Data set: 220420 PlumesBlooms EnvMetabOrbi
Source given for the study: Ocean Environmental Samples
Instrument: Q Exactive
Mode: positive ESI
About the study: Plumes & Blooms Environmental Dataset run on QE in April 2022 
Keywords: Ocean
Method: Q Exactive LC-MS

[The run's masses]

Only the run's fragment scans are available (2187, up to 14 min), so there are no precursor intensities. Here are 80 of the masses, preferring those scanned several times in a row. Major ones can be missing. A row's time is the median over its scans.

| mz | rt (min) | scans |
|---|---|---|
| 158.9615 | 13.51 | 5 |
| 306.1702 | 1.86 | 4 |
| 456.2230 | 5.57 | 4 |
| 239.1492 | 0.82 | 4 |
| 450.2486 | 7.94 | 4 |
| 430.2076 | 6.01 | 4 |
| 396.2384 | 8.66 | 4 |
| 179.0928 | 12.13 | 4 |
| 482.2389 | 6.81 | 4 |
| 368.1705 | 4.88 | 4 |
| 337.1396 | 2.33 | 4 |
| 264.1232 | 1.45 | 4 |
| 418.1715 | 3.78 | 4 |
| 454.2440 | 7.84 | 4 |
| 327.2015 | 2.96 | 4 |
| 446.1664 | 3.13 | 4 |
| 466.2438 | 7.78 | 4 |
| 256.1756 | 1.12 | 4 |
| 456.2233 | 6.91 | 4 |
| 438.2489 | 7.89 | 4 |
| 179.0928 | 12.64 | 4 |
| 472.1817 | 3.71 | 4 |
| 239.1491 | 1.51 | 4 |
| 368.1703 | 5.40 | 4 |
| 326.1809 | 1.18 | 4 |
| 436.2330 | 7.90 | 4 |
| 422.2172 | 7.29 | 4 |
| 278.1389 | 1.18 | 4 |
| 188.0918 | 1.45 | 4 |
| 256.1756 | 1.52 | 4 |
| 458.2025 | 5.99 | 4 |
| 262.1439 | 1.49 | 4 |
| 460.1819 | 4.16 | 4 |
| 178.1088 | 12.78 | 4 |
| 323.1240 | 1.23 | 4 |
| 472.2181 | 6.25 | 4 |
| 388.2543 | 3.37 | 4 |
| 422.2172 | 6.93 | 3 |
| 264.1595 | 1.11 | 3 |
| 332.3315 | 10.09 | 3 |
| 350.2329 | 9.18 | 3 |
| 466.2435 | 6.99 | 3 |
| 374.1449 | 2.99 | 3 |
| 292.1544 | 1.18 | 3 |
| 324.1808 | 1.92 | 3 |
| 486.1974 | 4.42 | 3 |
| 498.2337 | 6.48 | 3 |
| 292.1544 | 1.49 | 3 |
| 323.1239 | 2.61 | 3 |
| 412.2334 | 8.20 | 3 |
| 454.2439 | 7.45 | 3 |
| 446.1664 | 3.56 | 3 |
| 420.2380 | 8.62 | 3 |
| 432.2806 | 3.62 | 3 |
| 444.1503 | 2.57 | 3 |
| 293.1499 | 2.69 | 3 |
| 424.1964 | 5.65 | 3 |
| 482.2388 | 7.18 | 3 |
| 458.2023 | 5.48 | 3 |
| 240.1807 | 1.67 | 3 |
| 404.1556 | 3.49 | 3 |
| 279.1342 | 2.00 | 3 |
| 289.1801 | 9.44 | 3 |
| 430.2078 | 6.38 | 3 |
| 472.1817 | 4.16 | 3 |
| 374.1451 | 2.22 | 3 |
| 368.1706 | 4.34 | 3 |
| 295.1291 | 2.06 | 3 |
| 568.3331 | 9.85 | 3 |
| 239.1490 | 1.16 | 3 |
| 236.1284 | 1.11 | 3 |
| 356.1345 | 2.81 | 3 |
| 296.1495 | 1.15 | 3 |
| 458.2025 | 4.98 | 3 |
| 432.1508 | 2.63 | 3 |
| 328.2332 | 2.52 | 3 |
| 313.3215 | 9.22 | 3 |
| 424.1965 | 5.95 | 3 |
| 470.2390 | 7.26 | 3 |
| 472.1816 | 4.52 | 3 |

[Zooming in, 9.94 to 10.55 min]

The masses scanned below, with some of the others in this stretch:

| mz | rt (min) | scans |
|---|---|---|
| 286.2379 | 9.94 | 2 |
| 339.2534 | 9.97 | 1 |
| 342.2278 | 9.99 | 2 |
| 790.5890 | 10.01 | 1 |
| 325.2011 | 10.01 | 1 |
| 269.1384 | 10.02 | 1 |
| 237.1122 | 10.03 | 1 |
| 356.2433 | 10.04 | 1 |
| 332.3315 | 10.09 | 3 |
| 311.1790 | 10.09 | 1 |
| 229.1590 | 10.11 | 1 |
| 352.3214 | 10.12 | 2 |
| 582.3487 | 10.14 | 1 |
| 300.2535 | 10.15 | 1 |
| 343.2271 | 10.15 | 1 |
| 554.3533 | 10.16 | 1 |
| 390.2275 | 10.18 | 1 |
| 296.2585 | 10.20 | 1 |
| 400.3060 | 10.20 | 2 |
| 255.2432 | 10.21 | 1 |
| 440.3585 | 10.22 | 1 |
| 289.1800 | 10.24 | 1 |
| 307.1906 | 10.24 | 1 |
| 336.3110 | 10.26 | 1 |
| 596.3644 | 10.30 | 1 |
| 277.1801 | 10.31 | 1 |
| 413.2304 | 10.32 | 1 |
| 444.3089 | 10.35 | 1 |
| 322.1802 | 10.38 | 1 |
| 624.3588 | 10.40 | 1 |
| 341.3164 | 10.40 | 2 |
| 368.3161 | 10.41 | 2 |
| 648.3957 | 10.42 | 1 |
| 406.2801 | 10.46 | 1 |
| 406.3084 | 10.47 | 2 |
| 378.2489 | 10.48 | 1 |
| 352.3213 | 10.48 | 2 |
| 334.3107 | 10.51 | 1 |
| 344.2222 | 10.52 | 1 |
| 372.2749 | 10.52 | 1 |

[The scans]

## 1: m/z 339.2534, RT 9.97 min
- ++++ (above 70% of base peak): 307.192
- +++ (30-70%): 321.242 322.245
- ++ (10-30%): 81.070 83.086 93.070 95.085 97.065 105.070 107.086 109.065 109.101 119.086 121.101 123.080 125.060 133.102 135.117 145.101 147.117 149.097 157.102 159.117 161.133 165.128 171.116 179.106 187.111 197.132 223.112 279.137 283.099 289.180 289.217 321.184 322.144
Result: Ion formula C20H35O4+; adduct and structure open. (p = 1.00)

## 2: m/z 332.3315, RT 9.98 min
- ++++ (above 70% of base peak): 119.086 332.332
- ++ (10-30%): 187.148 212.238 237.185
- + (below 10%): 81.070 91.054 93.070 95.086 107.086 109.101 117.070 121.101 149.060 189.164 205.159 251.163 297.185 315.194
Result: Best ion formula, uncertain: C23H42N+. A better scan would help confirm this. (p = 0.71)

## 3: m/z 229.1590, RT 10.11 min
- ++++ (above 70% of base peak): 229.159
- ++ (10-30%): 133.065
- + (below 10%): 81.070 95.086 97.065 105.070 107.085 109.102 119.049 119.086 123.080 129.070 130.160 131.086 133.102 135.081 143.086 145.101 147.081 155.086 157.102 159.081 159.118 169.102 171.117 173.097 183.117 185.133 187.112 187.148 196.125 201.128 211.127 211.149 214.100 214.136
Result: Fragments: 211.149 C16H19+, 187.112 C13H15O+, 133.065 C9H9O+, 131.086 C10H11+, 123.080 C8H11O+, 95.086 C7H11+. Ion formula C16H21O+; adduct and structure open. (p = 1.00)

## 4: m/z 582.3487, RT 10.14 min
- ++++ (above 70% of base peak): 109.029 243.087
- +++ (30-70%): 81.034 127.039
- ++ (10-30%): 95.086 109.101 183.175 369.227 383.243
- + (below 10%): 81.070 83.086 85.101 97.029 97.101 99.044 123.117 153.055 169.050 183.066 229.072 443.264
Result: C27H52NO12+; most likely C27H48O12 as [M+NH4]+. No structure assigned. (p = 0.97)

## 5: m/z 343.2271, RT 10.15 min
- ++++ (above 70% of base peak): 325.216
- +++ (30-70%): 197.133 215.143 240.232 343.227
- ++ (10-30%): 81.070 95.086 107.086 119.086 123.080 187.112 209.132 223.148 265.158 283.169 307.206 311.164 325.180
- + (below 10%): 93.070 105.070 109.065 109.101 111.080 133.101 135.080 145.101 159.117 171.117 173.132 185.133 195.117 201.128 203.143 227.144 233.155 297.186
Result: Fragment formulas: 325.216 C22H29O2+, 215.143 C15H19O+, 197.133 C15H17+. Ion formula C22H31O3+; adduct and structure open. (p = 1.00)

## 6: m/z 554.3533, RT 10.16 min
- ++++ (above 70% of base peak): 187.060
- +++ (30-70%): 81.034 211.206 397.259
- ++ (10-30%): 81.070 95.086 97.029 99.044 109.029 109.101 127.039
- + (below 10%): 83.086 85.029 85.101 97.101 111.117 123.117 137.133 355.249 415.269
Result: C26H52NO11+; most likely C26H48O11 as [M+NH4]+. No structure assigned. (p = 0.99) Class: Saccharolipids.

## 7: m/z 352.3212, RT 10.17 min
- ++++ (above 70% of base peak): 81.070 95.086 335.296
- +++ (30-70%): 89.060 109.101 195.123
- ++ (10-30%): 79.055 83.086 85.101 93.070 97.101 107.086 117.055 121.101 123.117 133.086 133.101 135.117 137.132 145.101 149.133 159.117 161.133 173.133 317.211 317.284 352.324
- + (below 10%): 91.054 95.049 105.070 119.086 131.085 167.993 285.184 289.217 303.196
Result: C22H42NO2+; most likely C22H38O2 as [M+NH4]+. No structure assigned. (p = 0.93)

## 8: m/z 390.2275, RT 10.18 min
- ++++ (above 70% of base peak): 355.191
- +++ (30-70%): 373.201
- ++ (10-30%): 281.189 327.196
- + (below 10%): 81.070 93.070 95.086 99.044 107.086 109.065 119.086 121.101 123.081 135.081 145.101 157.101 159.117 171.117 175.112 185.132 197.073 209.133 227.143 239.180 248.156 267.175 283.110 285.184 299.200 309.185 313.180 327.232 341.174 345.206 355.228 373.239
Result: Fragments: 373.201 C22H29O5+, 355.191 C22H27O4+, 327.196 C21H27O3+, 285.184 C19H25O2+, 267.175 C19H23O+, 123.081 C8H11O+. C22H32NO5+; most likely C22H28O5 as [M+NH4]+. No structure assigned. (p = 0.94)

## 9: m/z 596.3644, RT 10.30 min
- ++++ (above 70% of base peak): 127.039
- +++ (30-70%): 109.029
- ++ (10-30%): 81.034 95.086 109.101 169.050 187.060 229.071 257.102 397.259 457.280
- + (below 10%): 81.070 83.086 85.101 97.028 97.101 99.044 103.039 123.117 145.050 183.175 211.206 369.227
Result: Peaks explained: 127.039 C6H7O3+, 109.029 C6H5O2+. C28H54NO12+; most likely C28H50O12 as [M+NH4]+. No structure assigned. (p = 0.98).
Ranked candidates for C28H50O12 [M+NH4]+:
  Ustilipid F3, CCCCCCCCCCCCCC(=O)OC1C(OC(C)=O)C(CO)OC(OCC(O)C(O)CO)C1OC(C)=O: 0.07
  CCCCCCCCCCCCCC(=O)OC1C(O)C(COC(C)=O)OC(OCC(O)C(O)CO)C1OC(C)=O (in silico): 0.03
  none of these: 0.90

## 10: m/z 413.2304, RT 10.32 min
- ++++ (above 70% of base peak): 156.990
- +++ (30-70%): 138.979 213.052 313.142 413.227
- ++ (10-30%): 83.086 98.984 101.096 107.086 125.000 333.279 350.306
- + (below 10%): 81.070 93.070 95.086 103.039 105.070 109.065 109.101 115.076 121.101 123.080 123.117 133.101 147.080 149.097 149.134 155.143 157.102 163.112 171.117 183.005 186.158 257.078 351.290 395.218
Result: Peaks explained: 213.052 C6H14O6P+, 156.990 C2H6O6P+. C18H38O8P+; most likely C18H37O8P as [M+H]+. No structure assigned. (p = 0.91).
Ranked candidates for C18H37O8P [M+H]+:
  CCCCOCCOP(=O)(OCCOCCCC)OCC(=O)OCCCC (in silico): 0.17
  none of these: 0.83

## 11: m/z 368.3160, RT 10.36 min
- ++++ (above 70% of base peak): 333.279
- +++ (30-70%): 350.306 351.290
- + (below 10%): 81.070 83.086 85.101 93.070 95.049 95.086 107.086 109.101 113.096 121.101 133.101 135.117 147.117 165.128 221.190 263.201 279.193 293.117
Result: Ion formula C22H42NO3+; adduct and structure open. (p = 1.00)

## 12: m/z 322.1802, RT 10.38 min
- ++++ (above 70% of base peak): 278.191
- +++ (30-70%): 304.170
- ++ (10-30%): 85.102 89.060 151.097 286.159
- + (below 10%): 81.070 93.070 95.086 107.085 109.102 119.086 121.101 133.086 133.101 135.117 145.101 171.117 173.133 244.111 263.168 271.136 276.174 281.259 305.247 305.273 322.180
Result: C21H24NO2+; most likely C21H23NO2 as [M+H]+. No structure assigned. (p = 0.93)

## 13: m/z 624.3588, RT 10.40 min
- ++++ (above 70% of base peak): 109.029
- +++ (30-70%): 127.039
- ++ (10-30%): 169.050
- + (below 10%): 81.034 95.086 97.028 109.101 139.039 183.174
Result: C29H54NO13+; most likely C29H50O13 as [M+NH4]+. No structure assigned. (p = 0.93)

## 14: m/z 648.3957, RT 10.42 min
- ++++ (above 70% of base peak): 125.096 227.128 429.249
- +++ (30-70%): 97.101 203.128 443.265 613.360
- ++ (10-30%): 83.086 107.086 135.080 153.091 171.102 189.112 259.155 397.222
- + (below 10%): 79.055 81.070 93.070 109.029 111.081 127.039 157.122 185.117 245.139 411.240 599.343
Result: C32H58NO12+; most likely C32H54O12 as [M+NH4]+. No structure assigned. (p = 0.98)

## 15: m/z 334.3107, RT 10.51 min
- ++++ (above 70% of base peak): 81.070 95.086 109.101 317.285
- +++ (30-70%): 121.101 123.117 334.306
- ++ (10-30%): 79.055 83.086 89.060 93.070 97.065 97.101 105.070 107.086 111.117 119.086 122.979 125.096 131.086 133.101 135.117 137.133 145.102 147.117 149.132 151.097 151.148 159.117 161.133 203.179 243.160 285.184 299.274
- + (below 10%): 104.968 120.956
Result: Assigned ions: 317.285 C22H37O+, 109.101 C8H13+, 95.086 C7H11+, 81.070 C6H9+. Ion formula C22H40NO+; adduct and structure open. (p = 1.00)

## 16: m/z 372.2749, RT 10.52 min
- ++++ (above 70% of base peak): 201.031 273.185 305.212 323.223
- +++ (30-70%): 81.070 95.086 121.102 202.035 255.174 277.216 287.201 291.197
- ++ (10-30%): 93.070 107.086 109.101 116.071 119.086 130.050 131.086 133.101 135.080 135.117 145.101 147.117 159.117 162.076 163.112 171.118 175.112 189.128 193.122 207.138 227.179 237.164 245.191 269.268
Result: Assigned ions: 305.212 C19H29O3+, 287.201 C19H27O2+, 273.185 C18H25O2+, 255.174 C18H23O+. Ion formula C20H38NO5+; adduct and structure open. (p = 1.00)

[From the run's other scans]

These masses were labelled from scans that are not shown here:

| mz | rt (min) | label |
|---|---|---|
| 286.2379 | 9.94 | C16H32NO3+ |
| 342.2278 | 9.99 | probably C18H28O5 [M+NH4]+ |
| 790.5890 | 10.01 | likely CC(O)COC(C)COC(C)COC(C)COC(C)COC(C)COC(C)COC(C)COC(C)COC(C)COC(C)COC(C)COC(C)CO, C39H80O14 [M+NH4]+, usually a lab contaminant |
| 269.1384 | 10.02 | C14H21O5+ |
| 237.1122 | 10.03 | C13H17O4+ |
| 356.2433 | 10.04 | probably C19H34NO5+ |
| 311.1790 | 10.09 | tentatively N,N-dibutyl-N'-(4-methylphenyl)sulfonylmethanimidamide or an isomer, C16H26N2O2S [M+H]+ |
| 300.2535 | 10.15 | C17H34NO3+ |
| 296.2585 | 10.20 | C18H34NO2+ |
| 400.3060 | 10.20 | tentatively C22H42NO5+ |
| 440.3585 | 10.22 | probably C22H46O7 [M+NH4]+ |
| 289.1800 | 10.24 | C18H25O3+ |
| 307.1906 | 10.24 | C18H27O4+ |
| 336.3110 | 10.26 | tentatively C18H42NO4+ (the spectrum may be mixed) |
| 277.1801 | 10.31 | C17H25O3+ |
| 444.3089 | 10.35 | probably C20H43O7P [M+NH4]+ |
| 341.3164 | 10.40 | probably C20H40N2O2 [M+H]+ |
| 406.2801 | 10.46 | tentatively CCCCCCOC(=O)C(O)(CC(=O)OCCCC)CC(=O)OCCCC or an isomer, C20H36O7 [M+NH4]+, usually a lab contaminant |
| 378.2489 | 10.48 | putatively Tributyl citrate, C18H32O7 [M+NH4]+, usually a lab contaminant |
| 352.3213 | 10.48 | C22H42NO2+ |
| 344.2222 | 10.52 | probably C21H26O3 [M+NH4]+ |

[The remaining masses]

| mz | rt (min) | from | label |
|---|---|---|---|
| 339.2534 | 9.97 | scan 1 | C20H35O4+ |
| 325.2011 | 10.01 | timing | probably [M+H]+ of the molecule that gives 342.2278 (C18H28O5) |
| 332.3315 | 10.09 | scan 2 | tentatively C23H42N+ |
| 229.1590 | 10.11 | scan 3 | C16H21O+ |
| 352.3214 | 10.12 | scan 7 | probably C22H38O2 [M+NH4]+ |
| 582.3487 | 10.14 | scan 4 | probably C27H48O12 [M+NH4]+ |
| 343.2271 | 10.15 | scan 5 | C22H31O3+ |
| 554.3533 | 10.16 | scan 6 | probably C26H48O11 [M+NH4]+ |
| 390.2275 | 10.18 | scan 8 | probably C22H28O5 [M+NH4]+ |
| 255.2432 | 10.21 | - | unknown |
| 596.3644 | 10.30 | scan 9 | probably C28H50O12 [M+NH4]+ |
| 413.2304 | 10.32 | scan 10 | probably C18H37O8P [M+H]+ |
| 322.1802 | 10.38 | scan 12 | probably C21H23NO2 [M+H]+ |
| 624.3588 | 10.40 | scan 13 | probably C29H50O13 [M+NH4]+ |
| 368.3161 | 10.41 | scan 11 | C22H42NO3+ |
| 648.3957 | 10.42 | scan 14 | probably C32H54O12 [M+NH4]+ |
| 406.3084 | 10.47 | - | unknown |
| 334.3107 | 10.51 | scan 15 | C22H40NO+ |
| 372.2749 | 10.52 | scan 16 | C20H38NO5+ |

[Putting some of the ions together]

- At 9.99 min, 2 masses probably come from one molecule, C18H28O5: 342.2278 [M+NH4]+ and 325.2011 [M+H]+.